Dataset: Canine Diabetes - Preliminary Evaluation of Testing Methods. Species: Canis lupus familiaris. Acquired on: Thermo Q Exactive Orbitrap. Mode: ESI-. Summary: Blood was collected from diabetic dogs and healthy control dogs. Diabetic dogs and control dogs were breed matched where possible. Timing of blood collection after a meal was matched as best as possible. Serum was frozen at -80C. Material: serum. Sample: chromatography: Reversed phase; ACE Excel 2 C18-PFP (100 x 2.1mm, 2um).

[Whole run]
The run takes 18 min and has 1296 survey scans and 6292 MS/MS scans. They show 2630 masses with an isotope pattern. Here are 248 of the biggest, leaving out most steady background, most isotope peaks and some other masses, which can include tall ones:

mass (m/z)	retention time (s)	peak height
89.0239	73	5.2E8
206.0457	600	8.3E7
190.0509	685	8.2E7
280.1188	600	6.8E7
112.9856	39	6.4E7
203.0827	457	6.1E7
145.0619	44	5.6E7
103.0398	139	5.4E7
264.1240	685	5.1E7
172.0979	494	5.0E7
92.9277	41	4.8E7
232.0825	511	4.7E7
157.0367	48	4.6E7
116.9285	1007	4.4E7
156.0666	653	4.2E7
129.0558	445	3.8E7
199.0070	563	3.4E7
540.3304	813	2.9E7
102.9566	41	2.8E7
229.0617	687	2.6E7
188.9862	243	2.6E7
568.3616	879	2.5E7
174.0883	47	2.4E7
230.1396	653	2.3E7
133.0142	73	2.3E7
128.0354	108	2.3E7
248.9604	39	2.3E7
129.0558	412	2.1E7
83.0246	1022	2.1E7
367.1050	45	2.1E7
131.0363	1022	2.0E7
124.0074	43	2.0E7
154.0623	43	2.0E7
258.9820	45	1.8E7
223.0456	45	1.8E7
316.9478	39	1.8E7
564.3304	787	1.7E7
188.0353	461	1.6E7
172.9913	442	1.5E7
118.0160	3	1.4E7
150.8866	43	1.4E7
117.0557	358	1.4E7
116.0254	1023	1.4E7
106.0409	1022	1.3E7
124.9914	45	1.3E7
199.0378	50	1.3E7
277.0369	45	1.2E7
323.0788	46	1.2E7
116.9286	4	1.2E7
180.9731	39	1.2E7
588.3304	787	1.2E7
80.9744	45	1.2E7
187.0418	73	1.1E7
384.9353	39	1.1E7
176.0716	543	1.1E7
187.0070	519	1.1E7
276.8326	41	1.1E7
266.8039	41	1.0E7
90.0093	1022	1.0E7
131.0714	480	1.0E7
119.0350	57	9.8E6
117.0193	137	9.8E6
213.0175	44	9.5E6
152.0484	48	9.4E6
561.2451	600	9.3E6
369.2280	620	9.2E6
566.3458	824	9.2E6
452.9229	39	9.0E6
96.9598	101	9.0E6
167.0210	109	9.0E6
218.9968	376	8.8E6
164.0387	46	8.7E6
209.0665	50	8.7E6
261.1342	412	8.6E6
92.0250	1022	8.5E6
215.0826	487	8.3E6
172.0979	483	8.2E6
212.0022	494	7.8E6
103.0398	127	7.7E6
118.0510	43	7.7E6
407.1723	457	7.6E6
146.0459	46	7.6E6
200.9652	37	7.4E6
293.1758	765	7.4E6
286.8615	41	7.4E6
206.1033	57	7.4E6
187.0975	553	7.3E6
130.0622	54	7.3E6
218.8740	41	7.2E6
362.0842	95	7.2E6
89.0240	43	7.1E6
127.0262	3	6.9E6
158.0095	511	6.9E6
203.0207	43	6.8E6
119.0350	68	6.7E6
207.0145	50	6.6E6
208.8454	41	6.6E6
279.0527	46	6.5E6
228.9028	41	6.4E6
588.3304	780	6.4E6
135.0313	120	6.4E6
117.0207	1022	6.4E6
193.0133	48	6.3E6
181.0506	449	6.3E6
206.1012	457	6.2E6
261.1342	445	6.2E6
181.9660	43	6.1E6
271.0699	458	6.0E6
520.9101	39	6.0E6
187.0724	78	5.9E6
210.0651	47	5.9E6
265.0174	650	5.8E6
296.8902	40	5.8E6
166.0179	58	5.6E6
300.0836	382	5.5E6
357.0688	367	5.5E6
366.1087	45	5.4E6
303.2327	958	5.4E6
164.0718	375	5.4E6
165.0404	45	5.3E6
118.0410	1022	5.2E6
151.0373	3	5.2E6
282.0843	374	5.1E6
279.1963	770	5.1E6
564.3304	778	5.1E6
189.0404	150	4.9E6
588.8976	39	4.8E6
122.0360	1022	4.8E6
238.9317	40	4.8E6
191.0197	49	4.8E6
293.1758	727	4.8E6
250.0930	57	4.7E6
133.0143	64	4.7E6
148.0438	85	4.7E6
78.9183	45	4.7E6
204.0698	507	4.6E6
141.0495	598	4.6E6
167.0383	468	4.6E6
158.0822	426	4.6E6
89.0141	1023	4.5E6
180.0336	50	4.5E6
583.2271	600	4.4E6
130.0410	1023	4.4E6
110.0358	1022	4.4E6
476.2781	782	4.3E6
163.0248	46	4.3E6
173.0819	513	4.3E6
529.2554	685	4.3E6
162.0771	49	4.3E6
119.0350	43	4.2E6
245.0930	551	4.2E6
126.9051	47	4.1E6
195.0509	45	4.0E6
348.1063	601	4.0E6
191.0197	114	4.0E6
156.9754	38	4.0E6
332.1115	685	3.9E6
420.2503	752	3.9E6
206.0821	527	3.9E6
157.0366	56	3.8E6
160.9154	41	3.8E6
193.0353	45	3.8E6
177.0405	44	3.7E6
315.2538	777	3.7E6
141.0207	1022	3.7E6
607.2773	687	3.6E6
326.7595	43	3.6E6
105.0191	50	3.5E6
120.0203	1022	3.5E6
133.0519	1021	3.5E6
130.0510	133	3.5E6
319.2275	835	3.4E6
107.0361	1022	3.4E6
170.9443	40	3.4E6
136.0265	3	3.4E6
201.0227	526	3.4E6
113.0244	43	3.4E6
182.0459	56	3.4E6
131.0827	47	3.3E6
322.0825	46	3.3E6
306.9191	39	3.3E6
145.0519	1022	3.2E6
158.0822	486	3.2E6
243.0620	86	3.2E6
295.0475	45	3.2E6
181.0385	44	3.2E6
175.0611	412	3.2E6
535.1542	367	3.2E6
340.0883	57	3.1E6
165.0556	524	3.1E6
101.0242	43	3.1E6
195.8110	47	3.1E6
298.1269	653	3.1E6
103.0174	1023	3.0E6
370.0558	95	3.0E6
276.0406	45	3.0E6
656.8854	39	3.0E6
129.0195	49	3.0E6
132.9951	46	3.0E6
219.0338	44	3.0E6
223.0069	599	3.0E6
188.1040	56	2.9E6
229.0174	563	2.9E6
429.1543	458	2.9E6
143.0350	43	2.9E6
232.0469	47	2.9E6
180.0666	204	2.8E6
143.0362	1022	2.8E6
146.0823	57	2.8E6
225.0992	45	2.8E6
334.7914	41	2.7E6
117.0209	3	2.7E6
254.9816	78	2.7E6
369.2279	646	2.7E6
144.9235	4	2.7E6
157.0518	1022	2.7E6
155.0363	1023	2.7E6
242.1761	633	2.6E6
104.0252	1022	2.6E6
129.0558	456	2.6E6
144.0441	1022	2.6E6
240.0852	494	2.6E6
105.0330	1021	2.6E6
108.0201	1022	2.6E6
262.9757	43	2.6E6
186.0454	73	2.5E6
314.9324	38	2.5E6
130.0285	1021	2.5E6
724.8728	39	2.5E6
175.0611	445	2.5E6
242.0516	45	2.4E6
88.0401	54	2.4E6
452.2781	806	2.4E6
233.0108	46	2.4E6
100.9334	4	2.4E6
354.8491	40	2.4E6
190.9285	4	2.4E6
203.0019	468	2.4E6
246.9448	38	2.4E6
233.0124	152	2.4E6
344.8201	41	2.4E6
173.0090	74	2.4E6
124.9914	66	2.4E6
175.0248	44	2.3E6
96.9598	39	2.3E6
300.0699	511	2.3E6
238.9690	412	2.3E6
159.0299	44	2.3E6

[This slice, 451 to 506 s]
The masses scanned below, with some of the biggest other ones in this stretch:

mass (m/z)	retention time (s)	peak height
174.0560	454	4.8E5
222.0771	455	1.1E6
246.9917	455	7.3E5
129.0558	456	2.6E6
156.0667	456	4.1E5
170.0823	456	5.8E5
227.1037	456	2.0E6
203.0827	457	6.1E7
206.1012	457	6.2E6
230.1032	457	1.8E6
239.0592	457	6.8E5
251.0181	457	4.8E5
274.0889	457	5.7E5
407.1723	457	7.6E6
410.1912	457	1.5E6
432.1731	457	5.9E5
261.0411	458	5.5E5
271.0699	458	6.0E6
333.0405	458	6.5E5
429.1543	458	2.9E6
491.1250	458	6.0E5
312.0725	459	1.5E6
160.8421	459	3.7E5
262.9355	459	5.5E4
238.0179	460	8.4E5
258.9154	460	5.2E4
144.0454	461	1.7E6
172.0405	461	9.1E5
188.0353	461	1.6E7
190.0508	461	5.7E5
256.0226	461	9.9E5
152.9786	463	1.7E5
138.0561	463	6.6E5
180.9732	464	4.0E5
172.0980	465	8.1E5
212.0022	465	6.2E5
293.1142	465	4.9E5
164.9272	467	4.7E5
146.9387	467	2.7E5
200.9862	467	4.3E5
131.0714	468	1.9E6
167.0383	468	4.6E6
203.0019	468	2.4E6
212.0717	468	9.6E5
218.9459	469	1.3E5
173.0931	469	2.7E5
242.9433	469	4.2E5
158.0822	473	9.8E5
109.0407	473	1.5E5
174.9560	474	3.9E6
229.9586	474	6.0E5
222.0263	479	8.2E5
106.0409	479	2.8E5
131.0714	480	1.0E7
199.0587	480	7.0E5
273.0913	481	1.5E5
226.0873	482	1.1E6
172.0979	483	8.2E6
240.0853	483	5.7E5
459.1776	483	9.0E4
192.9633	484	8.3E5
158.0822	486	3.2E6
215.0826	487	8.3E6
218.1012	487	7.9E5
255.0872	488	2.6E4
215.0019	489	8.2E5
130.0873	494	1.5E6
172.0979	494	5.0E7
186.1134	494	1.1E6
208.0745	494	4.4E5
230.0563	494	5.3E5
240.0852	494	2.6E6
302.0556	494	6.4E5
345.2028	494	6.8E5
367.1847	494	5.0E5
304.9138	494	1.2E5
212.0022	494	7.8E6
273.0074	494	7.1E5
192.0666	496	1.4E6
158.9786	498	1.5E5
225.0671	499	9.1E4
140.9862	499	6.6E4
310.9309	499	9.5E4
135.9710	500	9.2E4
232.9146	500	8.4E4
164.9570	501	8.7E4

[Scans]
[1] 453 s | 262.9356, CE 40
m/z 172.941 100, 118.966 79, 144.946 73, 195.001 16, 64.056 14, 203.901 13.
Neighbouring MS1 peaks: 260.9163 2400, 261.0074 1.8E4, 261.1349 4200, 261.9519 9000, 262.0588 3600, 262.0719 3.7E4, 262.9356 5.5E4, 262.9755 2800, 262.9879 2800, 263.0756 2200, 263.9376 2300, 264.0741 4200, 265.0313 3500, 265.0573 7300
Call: Likely inorganic or metal-containing ion. (p = 0.80)

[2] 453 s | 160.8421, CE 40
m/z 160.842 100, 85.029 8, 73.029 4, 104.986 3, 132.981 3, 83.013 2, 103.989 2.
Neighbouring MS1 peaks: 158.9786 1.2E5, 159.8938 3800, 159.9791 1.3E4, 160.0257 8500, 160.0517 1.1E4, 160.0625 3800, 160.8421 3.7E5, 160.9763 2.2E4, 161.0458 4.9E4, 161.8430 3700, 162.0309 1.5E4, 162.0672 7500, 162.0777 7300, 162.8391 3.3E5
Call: Not annotated.

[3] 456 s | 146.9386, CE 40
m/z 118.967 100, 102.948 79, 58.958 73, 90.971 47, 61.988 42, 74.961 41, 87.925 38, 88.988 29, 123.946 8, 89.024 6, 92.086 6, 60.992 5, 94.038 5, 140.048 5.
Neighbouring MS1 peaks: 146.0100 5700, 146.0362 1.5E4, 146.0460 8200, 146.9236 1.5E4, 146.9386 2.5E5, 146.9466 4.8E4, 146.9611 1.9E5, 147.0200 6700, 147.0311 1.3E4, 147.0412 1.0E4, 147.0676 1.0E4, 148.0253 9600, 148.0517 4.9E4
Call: Likely inorganic or metal-containing ion. (p = 0.80) The spectrum may be mixed.

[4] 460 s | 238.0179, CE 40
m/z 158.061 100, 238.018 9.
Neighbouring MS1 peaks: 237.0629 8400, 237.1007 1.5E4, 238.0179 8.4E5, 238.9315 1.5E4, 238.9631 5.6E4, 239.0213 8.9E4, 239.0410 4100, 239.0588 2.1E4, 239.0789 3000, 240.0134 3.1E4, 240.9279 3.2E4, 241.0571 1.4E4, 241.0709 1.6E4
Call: C10H8NO4S-; most likely C10H9NO4S as [M-H]-. No structure assigned. (p = 0.91).
Assigned peaks: 158.061 C10H8NO- | 238.018 C10H8NO4S- precursor

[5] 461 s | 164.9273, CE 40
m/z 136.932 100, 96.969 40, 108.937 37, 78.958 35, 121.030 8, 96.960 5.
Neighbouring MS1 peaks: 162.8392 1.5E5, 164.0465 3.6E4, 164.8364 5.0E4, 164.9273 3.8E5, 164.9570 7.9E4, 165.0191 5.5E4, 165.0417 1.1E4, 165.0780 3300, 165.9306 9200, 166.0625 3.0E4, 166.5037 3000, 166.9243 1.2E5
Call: Likely inorganic or metal-containing ion. (p = 0.80)

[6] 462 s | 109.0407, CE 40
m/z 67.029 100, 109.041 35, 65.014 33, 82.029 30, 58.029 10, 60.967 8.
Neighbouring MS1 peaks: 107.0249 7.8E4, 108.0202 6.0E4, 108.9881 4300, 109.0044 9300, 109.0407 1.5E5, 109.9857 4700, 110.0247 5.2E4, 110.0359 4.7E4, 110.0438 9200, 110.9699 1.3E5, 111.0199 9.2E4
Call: C5H5N2O-; most likely C5H6N2O as [M-H]-. No structure assigned. (p = 0.97).
Assigned peaks: 65.014 C3HN2- | 67.029 C3H3N2- | 82.029 C4H4NO- | 109.041 C5H5N2O- precursor
Chance of each structure for C5H6N2O [M-H]-: N-[(Z)-2-cyanoethenyl]acetamide, CC(=O)NC=CC#N (43%) | N-(1-cyanoethenyl)acetamide, C=C(C#N)NC(C)=O (8%) | none of these (49%)

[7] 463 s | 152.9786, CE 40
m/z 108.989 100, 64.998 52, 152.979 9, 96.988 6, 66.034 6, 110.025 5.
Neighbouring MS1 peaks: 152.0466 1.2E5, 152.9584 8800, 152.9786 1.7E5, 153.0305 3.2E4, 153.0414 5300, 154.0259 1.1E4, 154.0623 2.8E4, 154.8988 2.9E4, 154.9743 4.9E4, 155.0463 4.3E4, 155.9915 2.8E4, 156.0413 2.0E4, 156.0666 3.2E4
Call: Likely inorganic or metal-containing ion. A better scan would help confirm this. (p = 0.75)

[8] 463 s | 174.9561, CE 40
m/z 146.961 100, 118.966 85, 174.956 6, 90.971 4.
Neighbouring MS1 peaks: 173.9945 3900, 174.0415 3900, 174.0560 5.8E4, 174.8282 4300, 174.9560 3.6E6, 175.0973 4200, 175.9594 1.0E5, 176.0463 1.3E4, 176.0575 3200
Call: Likely calcium adduct ion: CaC3H3O6-. (p = 0.89)

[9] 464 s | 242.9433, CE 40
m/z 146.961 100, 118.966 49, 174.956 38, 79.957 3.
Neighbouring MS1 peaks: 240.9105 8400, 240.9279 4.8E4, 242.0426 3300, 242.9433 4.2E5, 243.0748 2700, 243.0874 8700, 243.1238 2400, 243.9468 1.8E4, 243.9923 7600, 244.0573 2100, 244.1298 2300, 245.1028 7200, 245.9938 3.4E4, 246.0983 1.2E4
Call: Likely inorganic or metal-containing ion. A better scan would help confirm this. (p = 0.78)

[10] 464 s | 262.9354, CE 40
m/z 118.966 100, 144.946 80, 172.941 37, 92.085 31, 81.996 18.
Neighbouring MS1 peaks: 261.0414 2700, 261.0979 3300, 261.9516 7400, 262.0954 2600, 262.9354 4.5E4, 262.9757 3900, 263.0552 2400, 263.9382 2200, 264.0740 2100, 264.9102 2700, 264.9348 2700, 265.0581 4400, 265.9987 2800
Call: Likely inorganic or metal-containing ion. (p = 0.65)

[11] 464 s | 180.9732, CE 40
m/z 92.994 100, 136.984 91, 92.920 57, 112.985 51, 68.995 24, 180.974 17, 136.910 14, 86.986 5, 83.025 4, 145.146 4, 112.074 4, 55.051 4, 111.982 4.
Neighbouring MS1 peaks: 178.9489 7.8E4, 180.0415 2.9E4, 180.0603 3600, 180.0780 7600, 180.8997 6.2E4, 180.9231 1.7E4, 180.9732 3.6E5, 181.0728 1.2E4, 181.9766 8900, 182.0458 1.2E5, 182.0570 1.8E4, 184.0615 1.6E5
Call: Likely inorganic or metal-containing ion. (p = 0.80)

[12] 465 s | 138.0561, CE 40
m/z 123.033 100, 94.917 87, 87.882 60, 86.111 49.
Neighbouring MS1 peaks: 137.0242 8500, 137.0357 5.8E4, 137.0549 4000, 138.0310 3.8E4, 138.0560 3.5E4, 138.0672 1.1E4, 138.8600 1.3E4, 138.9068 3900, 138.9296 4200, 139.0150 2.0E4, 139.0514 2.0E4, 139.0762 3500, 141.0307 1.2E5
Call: C7H8NO2-; most likely C7H9NO2 as [M-H]-. No structure assigned. Some main peaks are unassigned, so the spectrum may be mixed. The spectrum may be mixed.

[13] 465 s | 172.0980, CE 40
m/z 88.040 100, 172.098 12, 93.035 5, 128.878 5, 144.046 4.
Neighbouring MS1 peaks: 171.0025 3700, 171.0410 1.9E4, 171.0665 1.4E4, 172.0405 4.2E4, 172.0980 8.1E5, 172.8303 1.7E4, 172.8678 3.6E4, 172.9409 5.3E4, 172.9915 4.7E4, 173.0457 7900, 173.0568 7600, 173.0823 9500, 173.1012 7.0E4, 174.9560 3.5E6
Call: C8H14NO3-; most likely C8H15NO3 as [M-H]-. No structure assigned. (p = 0.98). Likely class: Carboxylic acids and derivatives.
Assigned peaks: 88.040 C3H6NO2- | 93.035 C6H5O- | 172.098 C8H14NO3- precursor

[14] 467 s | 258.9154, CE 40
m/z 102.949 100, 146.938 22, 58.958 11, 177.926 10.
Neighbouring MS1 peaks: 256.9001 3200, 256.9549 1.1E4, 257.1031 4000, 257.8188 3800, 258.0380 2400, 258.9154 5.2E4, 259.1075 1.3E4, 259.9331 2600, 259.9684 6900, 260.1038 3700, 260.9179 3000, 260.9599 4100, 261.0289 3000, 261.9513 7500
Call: Likely inorganic or metal-containing ion. (p = 0.80)

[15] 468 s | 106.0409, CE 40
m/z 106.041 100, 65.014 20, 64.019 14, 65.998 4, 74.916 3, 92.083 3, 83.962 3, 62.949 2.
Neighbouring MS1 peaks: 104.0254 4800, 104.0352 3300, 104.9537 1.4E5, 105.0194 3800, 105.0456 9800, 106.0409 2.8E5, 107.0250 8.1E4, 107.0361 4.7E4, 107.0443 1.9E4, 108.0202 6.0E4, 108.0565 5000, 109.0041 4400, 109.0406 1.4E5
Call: C5H4N3-; most likely C5H5N3 as [M-H]-. No structure assigned. A better scan would help confirm this. (p = 0.89).
Assigned peaks: 64.019 C4H2N- | 65.014 C3HN2- | 106.041 C5H4N3- precursor

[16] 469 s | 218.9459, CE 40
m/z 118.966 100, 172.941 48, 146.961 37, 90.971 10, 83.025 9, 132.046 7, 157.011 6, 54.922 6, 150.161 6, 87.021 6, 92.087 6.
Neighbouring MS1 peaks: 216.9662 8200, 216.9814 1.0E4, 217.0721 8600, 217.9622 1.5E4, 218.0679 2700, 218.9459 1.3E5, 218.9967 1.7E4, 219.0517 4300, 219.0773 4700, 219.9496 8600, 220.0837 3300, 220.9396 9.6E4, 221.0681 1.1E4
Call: Likely inorganic or metal-containing ion. (p = 0.80)

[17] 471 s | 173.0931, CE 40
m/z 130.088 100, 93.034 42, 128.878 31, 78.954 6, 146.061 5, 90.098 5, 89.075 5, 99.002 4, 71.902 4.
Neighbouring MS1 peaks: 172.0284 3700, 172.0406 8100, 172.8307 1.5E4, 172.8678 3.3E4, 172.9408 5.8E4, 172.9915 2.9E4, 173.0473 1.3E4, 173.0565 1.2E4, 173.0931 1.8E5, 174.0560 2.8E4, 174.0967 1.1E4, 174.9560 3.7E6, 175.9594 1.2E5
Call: Mass differences fit HNCO to 130.088.

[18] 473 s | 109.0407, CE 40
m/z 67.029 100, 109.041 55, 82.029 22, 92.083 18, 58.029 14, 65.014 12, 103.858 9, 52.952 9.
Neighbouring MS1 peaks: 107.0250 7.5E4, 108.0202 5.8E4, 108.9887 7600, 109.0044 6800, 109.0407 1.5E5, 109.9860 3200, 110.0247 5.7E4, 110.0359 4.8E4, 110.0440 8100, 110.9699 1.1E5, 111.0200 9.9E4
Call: C5H5N2O-; most likely C5H6N2O as [M-H]-. No structure assigned. A better scan would help confirm this. (p = 0.92).
Assigned peaks: 65.014 C3HN2- | 67.029 C3H3N2- | 82.029 C4H4NO- | 109.041 C5H5N2O- precursor
Chance of each structure for C5H6N2O [M-H]-: 1-Acetylimidazole, CC(=O)n1ccnc1 (14%) | 1-(2H-imidazol-2-yl)ethanone, CC(=O)C1N=CC=N1 (6%) | N-[(Z)-2-cyanoethenyl]acetamide, CC(=O)NC=CC#N (4%) | 1-(1H-pyrazol-5-yl)ethanone, CC(=O)c1ccn[nH]1 (4%) | 1-(1H-imidazol-5-yl)ethenol, C=C(O)c1cnc[nH]1 (3%) | none of these (69%)

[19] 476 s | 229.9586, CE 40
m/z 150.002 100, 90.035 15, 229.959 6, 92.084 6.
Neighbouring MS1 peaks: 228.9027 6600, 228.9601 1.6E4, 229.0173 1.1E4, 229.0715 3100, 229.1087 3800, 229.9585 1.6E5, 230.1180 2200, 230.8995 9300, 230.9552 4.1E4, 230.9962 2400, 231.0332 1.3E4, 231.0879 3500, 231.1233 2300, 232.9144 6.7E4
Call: C7H4NO4S2-; most likely C7H5NO4S2 as [M-H]-. No structure assigned. (p = 0.83).
Assigned peaks: 90.035 C6H4N- | 150.002 C7H4NOS- | 229.959 C7H4NO4S2- precursor

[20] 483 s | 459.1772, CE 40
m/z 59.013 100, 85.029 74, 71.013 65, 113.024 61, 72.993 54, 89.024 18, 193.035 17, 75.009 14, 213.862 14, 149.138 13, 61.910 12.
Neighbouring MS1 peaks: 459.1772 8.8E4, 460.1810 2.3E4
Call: Tentative composition C23H27N2O8-. (p = 0.74).
Assigned peaks: 59.013 C2H3O2- | 71.013 C3H3O2- | 72.993 C2HO3- | 75.009 C2H3O3- | 85.029 C4H5O2- | 89.024 C3H5O3- | 113.024 C5H5O3- | 193.035 C6H9O7-
Chance of each structure for C23H28N2O8 [M-H]-: CCN(Cc1ccncc1)C(=O)C(COC1OC(C(=O)O)C(O)C(O)C1O)c1ccccc1 (20%) | none of these (80%)

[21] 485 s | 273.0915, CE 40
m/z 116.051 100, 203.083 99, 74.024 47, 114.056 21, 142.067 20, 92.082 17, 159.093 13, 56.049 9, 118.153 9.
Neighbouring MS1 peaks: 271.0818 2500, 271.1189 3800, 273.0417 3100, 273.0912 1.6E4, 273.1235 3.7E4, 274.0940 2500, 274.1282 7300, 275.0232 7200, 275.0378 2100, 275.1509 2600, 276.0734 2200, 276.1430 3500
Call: Not annotated. The spectrum may be mixed.

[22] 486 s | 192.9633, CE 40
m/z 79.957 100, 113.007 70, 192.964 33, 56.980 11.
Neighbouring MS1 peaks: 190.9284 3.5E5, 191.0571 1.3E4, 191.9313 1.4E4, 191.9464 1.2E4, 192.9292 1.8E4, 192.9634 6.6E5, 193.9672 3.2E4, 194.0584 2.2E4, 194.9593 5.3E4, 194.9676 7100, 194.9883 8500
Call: C5H5O4S2-; most likely C5H6O4S2 as [M-H]-. No structure assigned. (p = 0.81).
Assigned peaks: 56.980 C2HS- | 113.007 C5H5OS- | 192.964 C5H5O4S2- precursor

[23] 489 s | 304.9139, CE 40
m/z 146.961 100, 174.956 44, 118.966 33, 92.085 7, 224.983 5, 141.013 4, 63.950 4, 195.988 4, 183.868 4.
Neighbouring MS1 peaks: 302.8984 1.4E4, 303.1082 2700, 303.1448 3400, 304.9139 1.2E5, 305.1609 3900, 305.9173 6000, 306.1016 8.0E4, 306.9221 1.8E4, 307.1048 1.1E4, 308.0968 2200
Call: Likely inorganic or metal-containing ion. (p = 0.80)

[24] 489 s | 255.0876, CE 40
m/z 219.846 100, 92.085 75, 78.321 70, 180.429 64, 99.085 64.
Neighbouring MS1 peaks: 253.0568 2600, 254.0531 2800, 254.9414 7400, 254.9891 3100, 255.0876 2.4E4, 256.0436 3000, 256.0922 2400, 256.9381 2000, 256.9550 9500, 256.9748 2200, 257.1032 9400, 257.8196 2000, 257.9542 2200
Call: The ion is C12H15O6-. A better scan would help confirm this. Some main peaks are unassigned, so the spectrum may be mixed.

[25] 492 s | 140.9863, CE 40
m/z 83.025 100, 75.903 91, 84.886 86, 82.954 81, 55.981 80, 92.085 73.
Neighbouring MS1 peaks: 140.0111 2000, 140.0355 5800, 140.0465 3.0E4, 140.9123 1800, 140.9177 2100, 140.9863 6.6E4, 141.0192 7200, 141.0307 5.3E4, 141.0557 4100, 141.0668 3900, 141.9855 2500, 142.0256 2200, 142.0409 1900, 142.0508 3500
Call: Likely inorganic or metal-containing ion. (p = 0.65) The spectrum may be mixed.

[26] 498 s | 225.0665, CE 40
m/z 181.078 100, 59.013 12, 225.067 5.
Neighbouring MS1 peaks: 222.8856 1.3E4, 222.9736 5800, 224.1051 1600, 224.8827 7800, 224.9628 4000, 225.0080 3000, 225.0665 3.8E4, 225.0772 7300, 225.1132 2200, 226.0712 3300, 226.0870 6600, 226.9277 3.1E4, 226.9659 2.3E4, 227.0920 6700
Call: Mass differences fit CO2 to 181.078. Formula candidates: C13H9N2O2-, score 0.44.

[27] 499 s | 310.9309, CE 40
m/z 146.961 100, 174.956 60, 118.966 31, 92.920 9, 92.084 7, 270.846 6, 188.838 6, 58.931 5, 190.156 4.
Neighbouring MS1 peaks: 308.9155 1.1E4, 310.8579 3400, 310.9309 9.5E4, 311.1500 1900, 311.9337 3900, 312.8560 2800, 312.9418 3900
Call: Likely inorganic or metal-containing ion. A better scan would help confirm this. (p = 0.78)

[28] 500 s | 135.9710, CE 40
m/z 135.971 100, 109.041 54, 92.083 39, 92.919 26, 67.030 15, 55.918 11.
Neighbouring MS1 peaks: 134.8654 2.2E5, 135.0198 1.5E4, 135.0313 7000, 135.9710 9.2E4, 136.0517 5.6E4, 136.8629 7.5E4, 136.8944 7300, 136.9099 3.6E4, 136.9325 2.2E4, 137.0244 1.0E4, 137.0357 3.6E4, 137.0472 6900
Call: Tentative composition C2H2NO4S-. A better scan would help confirm this.

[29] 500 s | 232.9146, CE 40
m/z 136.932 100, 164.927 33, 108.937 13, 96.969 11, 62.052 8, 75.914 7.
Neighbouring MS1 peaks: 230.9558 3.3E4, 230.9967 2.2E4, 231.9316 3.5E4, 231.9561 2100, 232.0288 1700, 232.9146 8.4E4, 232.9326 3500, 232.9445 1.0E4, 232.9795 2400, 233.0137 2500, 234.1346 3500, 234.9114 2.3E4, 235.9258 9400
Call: Likely inorganic or metal-containing ion. (p = 0.80)

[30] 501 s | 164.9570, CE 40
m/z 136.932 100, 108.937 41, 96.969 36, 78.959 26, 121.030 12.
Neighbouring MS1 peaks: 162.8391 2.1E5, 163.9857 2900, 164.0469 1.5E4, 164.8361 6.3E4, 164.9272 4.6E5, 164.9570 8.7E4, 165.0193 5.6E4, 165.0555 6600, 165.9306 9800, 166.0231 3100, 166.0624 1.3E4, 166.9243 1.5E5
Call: Likely inorganic or metal-containing ion. (p = 0.80) The spectrum may be mixed.

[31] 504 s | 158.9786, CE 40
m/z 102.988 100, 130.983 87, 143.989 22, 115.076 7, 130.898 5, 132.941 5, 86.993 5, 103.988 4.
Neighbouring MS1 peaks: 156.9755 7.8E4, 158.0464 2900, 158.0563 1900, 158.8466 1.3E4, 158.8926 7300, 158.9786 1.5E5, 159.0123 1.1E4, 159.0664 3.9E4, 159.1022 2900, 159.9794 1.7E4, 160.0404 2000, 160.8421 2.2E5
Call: Likely magnesium adduct ion: MgC3H3O6-. (p = 0.86)

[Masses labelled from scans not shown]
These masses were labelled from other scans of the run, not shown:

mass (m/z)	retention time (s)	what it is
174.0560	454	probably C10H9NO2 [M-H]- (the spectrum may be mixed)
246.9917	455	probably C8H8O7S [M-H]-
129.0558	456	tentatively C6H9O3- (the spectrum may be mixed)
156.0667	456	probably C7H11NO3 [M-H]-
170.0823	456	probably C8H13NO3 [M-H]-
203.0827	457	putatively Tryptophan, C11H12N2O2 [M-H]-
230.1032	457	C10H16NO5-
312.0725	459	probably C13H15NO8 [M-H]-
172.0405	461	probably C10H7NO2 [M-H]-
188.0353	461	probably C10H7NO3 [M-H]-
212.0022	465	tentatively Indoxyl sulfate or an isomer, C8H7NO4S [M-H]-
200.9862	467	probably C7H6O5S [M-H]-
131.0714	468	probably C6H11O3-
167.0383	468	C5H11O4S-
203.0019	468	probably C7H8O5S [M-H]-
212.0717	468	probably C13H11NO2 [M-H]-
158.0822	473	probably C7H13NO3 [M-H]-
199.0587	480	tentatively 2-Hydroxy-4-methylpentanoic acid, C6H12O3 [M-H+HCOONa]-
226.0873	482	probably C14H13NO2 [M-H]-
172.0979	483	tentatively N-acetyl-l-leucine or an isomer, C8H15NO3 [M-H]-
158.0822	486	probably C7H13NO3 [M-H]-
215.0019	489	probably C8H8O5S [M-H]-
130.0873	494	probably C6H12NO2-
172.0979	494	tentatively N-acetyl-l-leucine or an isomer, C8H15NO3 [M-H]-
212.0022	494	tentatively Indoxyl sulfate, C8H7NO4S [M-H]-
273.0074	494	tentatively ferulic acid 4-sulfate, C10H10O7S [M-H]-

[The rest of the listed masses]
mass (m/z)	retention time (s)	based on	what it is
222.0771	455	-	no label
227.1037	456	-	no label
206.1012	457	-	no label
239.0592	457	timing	probably [M+Cl]- of the molecule that gives 203.0827 (putatively Tryptophan)
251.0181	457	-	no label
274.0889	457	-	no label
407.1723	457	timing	probably [2M-H]- of the molecule that gives 203.0827 (putatively Tryptophan)
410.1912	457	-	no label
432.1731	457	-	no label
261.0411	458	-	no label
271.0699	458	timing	probably [M-H+HCOONa]- of the molecule that gives 203.0827 (putatively Tryptophan)
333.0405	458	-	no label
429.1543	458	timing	probably [2M+Na-2H]- of the molecule that gives 203.0827 (putatively Tryptophan)
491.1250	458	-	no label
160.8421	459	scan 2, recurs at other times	no label (perhaps background, or a peak's tail)
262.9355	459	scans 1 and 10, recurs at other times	probably an inorganic or metal-containing ion (perhaps background, or a peak's tail)
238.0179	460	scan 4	probably C10H9NO4S [M-H]-
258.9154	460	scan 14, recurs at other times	probably an inorganic or metal-containing ion (perhaps background, or a peak's tail)
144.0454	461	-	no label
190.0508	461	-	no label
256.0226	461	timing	probably [M-H+HCOONa]- of the molecule that gives 188.0353 (C10H7NO3)
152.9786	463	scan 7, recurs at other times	probably an inorganic or metal-containing ion (perhaps background, or a peak's tail)
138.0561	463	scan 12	probably C7H9NO2 [M-H]- (the spectrum may be mixed)
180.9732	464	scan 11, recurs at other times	probably an inorganic or metal-containing ion (perhaps background, or a peak's tail)
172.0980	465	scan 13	probably C8H15NO3 [M-H]-
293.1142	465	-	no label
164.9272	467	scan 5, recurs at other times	probably an inorganic or metal-containing ion (perhaps background, or a peak's tail)
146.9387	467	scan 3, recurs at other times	probably an inorganic or metal-containing ion (perhaps background, or a peak's tail)
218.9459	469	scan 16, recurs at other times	probably an inorganic or metal-containing ion (perhaps background, or a peak's tail)
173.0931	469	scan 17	no label
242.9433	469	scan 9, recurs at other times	probably an inorganic or metal-containing ion (perhaps background, or a peak's tail)
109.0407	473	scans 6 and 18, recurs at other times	probably C5H6N2O [M-H]- (perhaps background, or a peak's tail)
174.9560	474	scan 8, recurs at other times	probably a calcium adduct ion (perhaps background, or a peak's tail)
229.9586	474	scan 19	probably C7H5NO4S2 [M-H]-
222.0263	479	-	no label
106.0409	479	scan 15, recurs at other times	probably C5H5N3 [M-H]- (perhaps background, or a peak's tail)
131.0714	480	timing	probably [M-H]- of the molecule that gives 199.0587 (tentatively 2-Hydroxy-4-methylpentanoic acid)
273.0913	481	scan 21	no label
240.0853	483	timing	probably [M-H+HCOONa]- of the molecule that gives 172.0979 (tentatively N-acetyl-l-leucine or an isomer)
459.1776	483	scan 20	tentatively C23H27N2O8-
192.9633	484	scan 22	probably C5H6O4S2 [M-H]-
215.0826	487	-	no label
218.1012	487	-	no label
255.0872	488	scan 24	probably C12H15O6- (the spectrum may be mixed)
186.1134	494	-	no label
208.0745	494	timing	probably [M+Cl]- of the molecule that gives 172.0979 (tentatively N-acetyl-l-leucine or an isomer)
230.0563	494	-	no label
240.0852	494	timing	probably [M-H+HCOONa]- of the molecule that gives 172.0979 (tentatively N-acetyl-l-leucine or an isomer)
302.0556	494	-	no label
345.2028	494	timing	probably [2M-H]- of the molecule that gives 172.0979 (tentatively N-acetyl-l-leucine or an isomer)
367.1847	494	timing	probably [2M+Na-2H]- of the molecule that gives 172.0979 (tentatively N-acetyl-l-leucine or an isomer)
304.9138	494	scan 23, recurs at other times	probably an inorganic or metal-containing ion (perhaps background, or a peak's tail)
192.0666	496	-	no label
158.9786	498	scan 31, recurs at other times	probably a magnesium adduct ion (perhaps background, or a peak's tail)
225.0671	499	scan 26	no label
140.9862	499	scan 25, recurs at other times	probably an inorganic or metal-containing ion (perhaps background, or a peak's tail)
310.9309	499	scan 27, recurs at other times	probably an inorganic or metal-containing ion (perhaps background, or a peak's tail)
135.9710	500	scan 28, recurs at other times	tentatively C2H2NO4S- (perhaps background, or a peak's tail)
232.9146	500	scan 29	probably an inorganic or metal-containing ion
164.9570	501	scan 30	probably an inorganic or metal-containing ion

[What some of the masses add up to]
- At 457 s, 5 masses probably come from one molecule, putatively Tryptophan (C11H12N2O2): 203.0827 [M-H]-, 239.0592 [M+Cl]-, 271.0699 [M-H+HCOONa]-, 407.1723 [2M-H]- and 429.1543 [2M+Na-2H]-.
- At 461 s, 2 masses probably come from one molecule, C10H7NO3: 188.0353 [M-H]- and 256.0226 [M-H+HCOONa]-.
- At 480 s, 2 masses probably come from one molecule, tentatively 2-Hydroxy-4-methylpentanoic acid (C6H12O3): 199.0587 [M-H+HCOONa]- and 131.0714 [M-H]-.
- At 483 s, 2 masses probably come from one molecule, tentatively N-acetyl-l-leucine or an isomer (C8H15NO3): 172.0979 [M-H]- and 240.0853 [M-H+HCOONa]-.
- At 494 s, 5 masses probably come from one molecule, tentatively N-acetyl-l-leucine or an isomer (C8H15NO3): 172.0979 [M-H]-, 208.0745 [M+Cl]-, 240.0852 [M-H+HCOONa]-, 345.2028 [2M-H]- and 367.1847 [2M+Na-2H]-.